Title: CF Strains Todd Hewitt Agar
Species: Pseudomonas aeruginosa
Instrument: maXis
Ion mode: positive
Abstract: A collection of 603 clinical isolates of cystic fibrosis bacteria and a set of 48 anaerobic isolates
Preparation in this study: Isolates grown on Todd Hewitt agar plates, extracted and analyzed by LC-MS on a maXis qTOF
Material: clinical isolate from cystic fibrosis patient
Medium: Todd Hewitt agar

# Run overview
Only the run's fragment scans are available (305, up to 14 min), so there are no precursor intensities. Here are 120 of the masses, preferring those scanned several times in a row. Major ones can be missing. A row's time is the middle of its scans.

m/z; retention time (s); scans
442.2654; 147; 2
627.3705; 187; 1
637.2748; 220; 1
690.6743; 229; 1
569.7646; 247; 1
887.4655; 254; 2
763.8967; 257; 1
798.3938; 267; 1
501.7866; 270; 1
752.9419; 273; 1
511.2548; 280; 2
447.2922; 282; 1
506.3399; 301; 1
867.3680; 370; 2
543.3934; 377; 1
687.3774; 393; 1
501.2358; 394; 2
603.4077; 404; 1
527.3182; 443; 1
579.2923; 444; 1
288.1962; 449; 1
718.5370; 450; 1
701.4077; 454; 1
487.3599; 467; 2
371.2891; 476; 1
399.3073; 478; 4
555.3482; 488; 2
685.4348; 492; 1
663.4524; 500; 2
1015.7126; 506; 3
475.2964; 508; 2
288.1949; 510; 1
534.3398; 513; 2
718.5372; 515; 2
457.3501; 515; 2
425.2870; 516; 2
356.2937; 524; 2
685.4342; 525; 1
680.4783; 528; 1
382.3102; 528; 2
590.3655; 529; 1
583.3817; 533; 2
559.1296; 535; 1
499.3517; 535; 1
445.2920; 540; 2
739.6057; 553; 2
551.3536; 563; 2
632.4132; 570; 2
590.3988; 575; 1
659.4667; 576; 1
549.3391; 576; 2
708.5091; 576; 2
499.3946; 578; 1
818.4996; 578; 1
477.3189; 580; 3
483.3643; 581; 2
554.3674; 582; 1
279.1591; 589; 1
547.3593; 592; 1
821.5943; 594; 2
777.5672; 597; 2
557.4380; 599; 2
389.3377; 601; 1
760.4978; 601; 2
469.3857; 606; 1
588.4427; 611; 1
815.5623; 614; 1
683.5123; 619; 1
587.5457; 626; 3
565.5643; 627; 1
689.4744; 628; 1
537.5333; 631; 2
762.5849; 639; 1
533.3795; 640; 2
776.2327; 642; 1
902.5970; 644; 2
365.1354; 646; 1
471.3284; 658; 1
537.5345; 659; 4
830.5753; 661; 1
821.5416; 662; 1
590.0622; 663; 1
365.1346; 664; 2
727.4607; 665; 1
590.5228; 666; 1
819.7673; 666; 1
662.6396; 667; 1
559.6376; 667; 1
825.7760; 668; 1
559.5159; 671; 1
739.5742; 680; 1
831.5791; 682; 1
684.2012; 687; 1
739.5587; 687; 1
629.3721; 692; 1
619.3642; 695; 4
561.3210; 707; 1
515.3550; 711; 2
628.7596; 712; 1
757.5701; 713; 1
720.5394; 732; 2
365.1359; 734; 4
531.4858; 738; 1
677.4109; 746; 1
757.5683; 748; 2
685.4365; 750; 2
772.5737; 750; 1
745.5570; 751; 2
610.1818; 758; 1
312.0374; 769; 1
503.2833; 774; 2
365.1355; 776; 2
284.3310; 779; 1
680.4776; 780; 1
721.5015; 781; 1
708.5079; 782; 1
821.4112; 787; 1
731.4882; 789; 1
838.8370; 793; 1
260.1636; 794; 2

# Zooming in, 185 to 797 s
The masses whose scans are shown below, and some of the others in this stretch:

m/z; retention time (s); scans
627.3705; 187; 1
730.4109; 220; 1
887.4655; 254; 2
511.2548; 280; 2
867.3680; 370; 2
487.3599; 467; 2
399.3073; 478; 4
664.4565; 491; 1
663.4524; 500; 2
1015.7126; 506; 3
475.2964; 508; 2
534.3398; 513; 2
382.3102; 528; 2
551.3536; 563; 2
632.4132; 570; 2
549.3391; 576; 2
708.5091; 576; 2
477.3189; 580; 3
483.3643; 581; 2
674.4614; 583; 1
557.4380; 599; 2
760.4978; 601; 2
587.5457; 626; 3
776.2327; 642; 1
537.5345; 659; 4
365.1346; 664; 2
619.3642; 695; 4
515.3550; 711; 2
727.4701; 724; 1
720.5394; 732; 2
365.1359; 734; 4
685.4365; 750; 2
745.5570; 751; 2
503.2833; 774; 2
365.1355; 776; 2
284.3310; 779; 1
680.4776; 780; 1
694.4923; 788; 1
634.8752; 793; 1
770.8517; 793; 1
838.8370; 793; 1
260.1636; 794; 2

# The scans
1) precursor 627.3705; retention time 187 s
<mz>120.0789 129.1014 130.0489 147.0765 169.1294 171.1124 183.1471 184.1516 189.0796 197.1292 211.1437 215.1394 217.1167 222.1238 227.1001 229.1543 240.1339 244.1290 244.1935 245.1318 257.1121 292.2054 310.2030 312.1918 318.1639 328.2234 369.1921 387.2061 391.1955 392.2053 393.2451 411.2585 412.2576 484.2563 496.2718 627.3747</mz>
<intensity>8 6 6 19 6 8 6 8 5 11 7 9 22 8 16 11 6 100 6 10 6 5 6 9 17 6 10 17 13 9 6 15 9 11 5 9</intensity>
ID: Tentatively CCC(C)C(NC(=O)C1CCCN1C(=O)C(N)C(C)C)C(=O)NC(C(=O)N1CCCC1C(=O)NC(C(=O)O)C(C)O)C(C)O or a related isomer (C29H50N6O9, [M+H]+).
Peak assignments:
- m/z 129.1014 C6H13N2O+
- m/z 130.0489 C5H8NO3+
- m/z 147.0765 C5H11N2O3+
- m/z 171.1124 C8H15N2O2+
- m/z 197.1292 C10H17N2O2+
- m/z 211.1437 C11H19N2O2+
- m/z 215.1394 C10H19N2O3+
- m/z 217.1167 C9H17N2O4+
- m/z 222.1238 C11H16N3O2+
- m/z 229.1543 C11H21N2O3+
- m/z 240.1339 C11H18N3O3+
- m/z 244.1290 C10H18N3O4+
- m/z 292.2054 C21H26N+
- m/z 312.1918 C15H26N3O4+
- m/z 318.1639 C13H24N3O6+
- m/z 369.1921 C19H29O7+
- m/z 387.2061 C13H31N4O9+
- m/z 392.2053 C21H30NO6+
- m/z 412.2576 C19H34N5O5+
- m/z 496.2718 C23H38N5O7+
- m/z 627.3747 C29H51N6O9+ (precursor)
Ranked candidates for C29H50N6O9 [M+H]+:
- CCC(C)C(NC(=O)C1CCCN1C(=O)C(N)C(C)C)C(=O)NC(C(=O)N1CCCC1C(=O)NC(C(=O)O)C(C)O)C(C)O: 0.19
- something else: 0.81

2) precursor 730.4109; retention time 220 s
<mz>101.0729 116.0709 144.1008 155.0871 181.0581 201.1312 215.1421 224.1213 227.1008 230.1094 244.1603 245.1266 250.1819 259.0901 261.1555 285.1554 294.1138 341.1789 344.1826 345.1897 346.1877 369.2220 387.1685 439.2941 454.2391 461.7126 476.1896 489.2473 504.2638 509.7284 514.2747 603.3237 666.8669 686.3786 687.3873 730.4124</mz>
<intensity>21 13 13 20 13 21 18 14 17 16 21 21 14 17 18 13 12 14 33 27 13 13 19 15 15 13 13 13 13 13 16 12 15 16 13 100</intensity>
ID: Ion formula probably C34H57N7NaO9+. This ion alone may not settle the call.
Peak assignments:
- m/z 116.0709 C5H10NO2+
- m/z 144.1008 C7H14NO2+
- m/z 181.0581 C6H10N2NaO3+
- m/z 201.1312 C6H18N4NaO2+
- m/z 215.1421 C15H19O+
- m/z 686.3786 C32H53N7NaO8+
- m/z 730.4124 C34H57N7NaO9+ (precursor)

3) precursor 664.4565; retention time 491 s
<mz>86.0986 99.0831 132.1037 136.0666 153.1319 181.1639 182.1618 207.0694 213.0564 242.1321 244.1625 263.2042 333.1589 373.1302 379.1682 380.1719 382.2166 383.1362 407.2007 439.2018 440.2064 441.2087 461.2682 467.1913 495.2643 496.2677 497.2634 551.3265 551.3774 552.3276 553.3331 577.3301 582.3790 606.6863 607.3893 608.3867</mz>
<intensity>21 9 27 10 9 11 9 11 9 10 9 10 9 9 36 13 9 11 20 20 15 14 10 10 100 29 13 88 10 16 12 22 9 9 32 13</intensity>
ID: Ion formula probably C42H64O4P+. The selected precursor is its M+1 isotope peak.

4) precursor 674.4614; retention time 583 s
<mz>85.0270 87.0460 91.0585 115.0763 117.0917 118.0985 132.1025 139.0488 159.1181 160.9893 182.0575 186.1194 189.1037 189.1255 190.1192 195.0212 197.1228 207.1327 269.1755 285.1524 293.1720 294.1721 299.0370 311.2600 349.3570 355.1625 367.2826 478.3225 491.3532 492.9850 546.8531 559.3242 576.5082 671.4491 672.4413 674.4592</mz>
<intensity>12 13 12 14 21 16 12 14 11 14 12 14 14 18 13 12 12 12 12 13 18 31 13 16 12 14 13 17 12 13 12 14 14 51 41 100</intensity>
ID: Low-mass fragments fit 132.1025 C6H14NO2+, 118.0985 C4H12N3O+, 117.0917 C6H13O2+, 115.0763 C6H11O2+.

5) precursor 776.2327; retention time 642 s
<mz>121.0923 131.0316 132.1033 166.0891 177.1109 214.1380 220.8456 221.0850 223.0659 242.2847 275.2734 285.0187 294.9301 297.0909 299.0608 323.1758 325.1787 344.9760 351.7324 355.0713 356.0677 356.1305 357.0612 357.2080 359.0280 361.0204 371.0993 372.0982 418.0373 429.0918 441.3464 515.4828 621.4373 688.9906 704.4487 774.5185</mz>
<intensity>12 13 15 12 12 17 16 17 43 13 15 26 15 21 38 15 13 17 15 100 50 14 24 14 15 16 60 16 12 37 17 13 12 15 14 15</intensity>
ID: Reads as siloxane background ion. A better scan would help confirm this.

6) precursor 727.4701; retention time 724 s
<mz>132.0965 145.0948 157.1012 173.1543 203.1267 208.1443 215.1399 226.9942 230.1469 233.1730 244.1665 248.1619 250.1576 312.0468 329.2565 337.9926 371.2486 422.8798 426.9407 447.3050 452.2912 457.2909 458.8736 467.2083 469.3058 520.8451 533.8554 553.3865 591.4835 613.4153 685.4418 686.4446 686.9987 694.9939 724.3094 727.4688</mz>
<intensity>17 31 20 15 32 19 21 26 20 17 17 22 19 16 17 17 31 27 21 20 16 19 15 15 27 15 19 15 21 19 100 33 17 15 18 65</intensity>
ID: Low-mass fragments fit 173.1543 C10H21O2+, 157.1012 C12H13+.

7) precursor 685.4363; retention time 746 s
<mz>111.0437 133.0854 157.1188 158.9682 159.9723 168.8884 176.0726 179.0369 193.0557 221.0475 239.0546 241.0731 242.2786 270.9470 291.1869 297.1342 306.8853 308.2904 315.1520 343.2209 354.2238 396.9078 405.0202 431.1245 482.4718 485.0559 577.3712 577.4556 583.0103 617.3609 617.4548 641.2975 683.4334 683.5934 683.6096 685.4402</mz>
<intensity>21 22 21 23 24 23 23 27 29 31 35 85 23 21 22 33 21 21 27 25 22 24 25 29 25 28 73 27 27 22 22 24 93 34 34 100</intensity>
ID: Unassigned.

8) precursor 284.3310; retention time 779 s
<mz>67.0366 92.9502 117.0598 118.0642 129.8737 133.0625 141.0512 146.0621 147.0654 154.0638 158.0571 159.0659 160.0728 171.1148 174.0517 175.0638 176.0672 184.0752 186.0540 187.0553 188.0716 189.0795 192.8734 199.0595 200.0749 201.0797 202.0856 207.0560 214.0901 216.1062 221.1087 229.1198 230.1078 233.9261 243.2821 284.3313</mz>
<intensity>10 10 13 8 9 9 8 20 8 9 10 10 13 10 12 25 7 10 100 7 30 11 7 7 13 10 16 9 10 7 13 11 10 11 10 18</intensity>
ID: Ion formula probably C19H42N+. Some main peaks are unassigned, so the spectrum may be mixed.

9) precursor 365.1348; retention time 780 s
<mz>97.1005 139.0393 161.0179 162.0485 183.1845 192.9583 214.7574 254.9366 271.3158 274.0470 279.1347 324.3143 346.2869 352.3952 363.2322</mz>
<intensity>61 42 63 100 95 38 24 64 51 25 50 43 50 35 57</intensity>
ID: Losses from the precursor: C3H2O3 to 279.1347. Low-mass fragments fit 97.1005 C7H13+.

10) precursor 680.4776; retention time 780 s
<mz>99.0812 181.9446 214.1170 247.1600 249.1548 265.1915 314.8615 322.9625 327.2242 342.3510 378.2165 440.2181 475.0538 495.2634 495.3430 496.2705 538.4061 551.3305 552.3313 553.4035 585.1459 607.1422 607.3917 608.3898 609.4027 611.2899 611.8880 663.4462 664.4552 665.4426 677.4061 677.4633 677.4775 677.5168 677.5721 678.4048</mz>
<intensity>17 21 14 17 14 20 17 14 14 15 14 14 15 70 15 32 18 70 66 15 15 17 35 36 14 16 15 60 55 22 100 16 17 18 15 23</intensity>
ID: Ion formula probably C42H67NO4P+.

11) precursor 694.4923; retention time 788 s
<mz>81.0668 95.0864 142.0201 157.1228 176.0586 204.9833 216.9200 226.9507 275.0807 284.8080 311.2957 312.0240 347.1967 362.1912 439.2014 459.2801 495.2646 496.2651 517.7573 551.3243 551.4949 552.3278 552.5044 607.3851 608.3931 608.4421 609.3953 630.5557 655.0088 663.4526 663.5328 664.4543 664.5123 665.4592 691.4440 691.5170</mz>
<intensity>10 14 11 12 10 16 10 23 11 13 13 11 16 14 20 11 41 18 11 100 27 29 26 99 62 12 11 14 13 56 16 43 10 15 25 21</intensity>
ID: Formula candidates: C36H74NO7P2+, score 0.18. Low-mass fragments fit 157.1228 C9H17O2+, 95.0864 C7H11+.

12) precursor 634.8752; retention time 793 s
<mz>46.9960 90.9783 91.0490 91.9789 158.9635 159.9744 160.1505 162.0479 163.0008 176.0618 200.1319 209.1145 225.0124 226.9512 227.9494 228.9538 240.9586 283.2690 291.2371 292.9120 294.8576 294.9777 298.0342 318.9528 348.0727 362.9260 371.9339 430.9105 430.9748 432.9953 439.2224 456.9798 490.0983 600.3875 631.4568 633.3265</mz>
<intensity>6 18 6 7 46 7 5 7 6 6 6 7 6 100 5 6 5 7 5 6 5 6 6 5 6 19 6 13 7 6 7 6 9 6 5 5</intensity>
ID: Reads as salt cluster ion. A better scan would help confirm this.

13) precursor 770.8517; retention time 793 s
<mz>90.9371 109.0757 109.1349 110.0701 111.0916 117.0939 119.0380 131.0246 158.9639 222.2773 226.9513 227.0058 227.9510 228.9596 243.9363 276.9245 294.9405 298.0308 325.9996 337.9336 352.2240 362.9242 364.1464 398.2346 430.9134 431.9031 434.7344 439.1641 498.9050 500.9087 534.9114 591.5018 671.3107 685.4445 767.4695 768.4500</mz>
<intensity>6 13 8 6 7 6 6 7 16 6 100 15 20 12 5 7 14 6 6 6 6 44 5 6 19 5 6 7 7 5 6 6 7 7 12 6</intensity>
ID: Low-mass fragments fit 111.0916 C6H11N2+, 109.0757 C6H9N2+.

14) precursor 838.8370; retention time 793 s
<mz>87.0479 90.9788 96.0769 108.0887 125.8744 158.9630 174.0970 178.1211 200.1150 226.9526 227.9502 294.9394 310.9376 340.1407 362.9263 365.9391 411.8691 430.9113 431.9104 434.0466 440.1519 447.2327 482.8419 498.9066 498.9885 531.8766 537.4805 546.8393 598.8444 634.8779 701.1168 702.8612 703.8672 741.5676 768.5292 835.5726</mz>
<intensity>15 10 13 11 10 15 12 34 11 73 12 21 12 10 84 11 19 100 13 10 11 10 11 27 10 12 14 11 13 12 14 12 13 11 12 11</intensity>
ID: Reads as salt cluster ion. A better scan would help confirm this.

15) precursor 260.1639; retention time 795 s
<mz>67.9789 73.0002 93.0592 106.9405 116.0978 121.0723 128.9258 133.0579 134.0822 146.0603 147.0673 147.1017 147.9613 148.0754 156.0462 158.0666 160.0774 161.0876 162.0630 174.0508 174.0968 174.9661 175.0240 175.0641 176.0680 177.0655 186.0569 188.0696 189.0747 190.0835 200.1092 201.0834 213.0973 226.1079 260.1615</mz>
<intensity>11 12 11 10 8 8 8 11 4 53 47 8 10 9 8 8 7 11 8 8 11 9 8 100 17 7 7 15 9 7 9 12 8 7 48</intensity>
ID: Ion formula C16H22NO2+; adduct and structure open.

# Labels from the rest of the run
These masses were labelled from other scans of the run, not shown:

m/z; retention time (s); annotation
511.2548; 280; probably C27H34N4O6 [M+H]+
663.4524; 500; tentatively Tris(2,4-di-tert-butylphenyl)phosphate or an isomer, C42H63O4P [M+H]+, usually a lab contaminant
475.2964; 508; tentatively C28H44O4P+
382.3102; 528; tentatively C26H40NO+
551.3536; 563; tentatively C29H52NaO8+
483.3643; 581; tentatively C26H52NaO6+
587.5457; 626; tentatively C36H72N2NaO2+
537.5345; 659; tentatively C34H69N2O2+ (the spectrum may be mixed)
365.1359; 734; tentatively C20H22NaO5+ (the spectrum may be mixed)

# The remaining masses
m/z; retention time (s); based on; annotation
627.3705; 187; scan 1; tentatively CCC(C)C(NC(=O)C1CCCN1C(=O)C(N)C(C)C)C(=O)NC(C(=O)N1CCCC1C(=O)NC(C(=O)O)C(C)O)C(C)O or an isomer, C29H50N6O9 [M+H]+
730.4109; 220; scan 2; tentatively C34H57N7NaO9+
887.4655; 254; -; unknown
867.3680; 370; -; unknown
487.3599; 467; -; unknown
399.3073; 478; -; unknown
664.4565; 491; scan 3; perhaps an isotope peak of C42H64O4P+
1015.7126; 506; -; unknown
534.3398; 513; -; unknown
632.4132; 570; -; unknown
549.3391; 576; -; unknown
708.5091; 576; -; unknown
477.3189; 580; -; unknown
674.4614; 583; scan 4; unknown
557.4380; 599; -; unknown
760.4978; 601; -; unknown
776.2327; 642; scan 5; probably a siloxane background ion
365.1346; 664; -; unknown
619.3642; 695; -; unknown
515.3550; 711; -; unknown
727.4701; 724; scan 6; unknown
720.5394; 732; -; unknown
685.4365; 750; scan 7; unknown
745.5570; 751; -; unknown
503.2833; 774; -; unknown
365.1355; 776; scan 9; unknown
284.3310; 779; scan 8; tentatively C19H42N+ (the spectrum may be mixed)
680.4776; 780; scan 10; tentatively C42H67NO4P+
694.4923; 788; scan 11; unknown
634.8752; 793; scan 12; probably a salt cluster ion
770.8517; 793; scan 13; unknown
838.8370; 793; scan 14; probably a salt cluster ion
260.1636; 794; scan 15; probably C16H22NO2+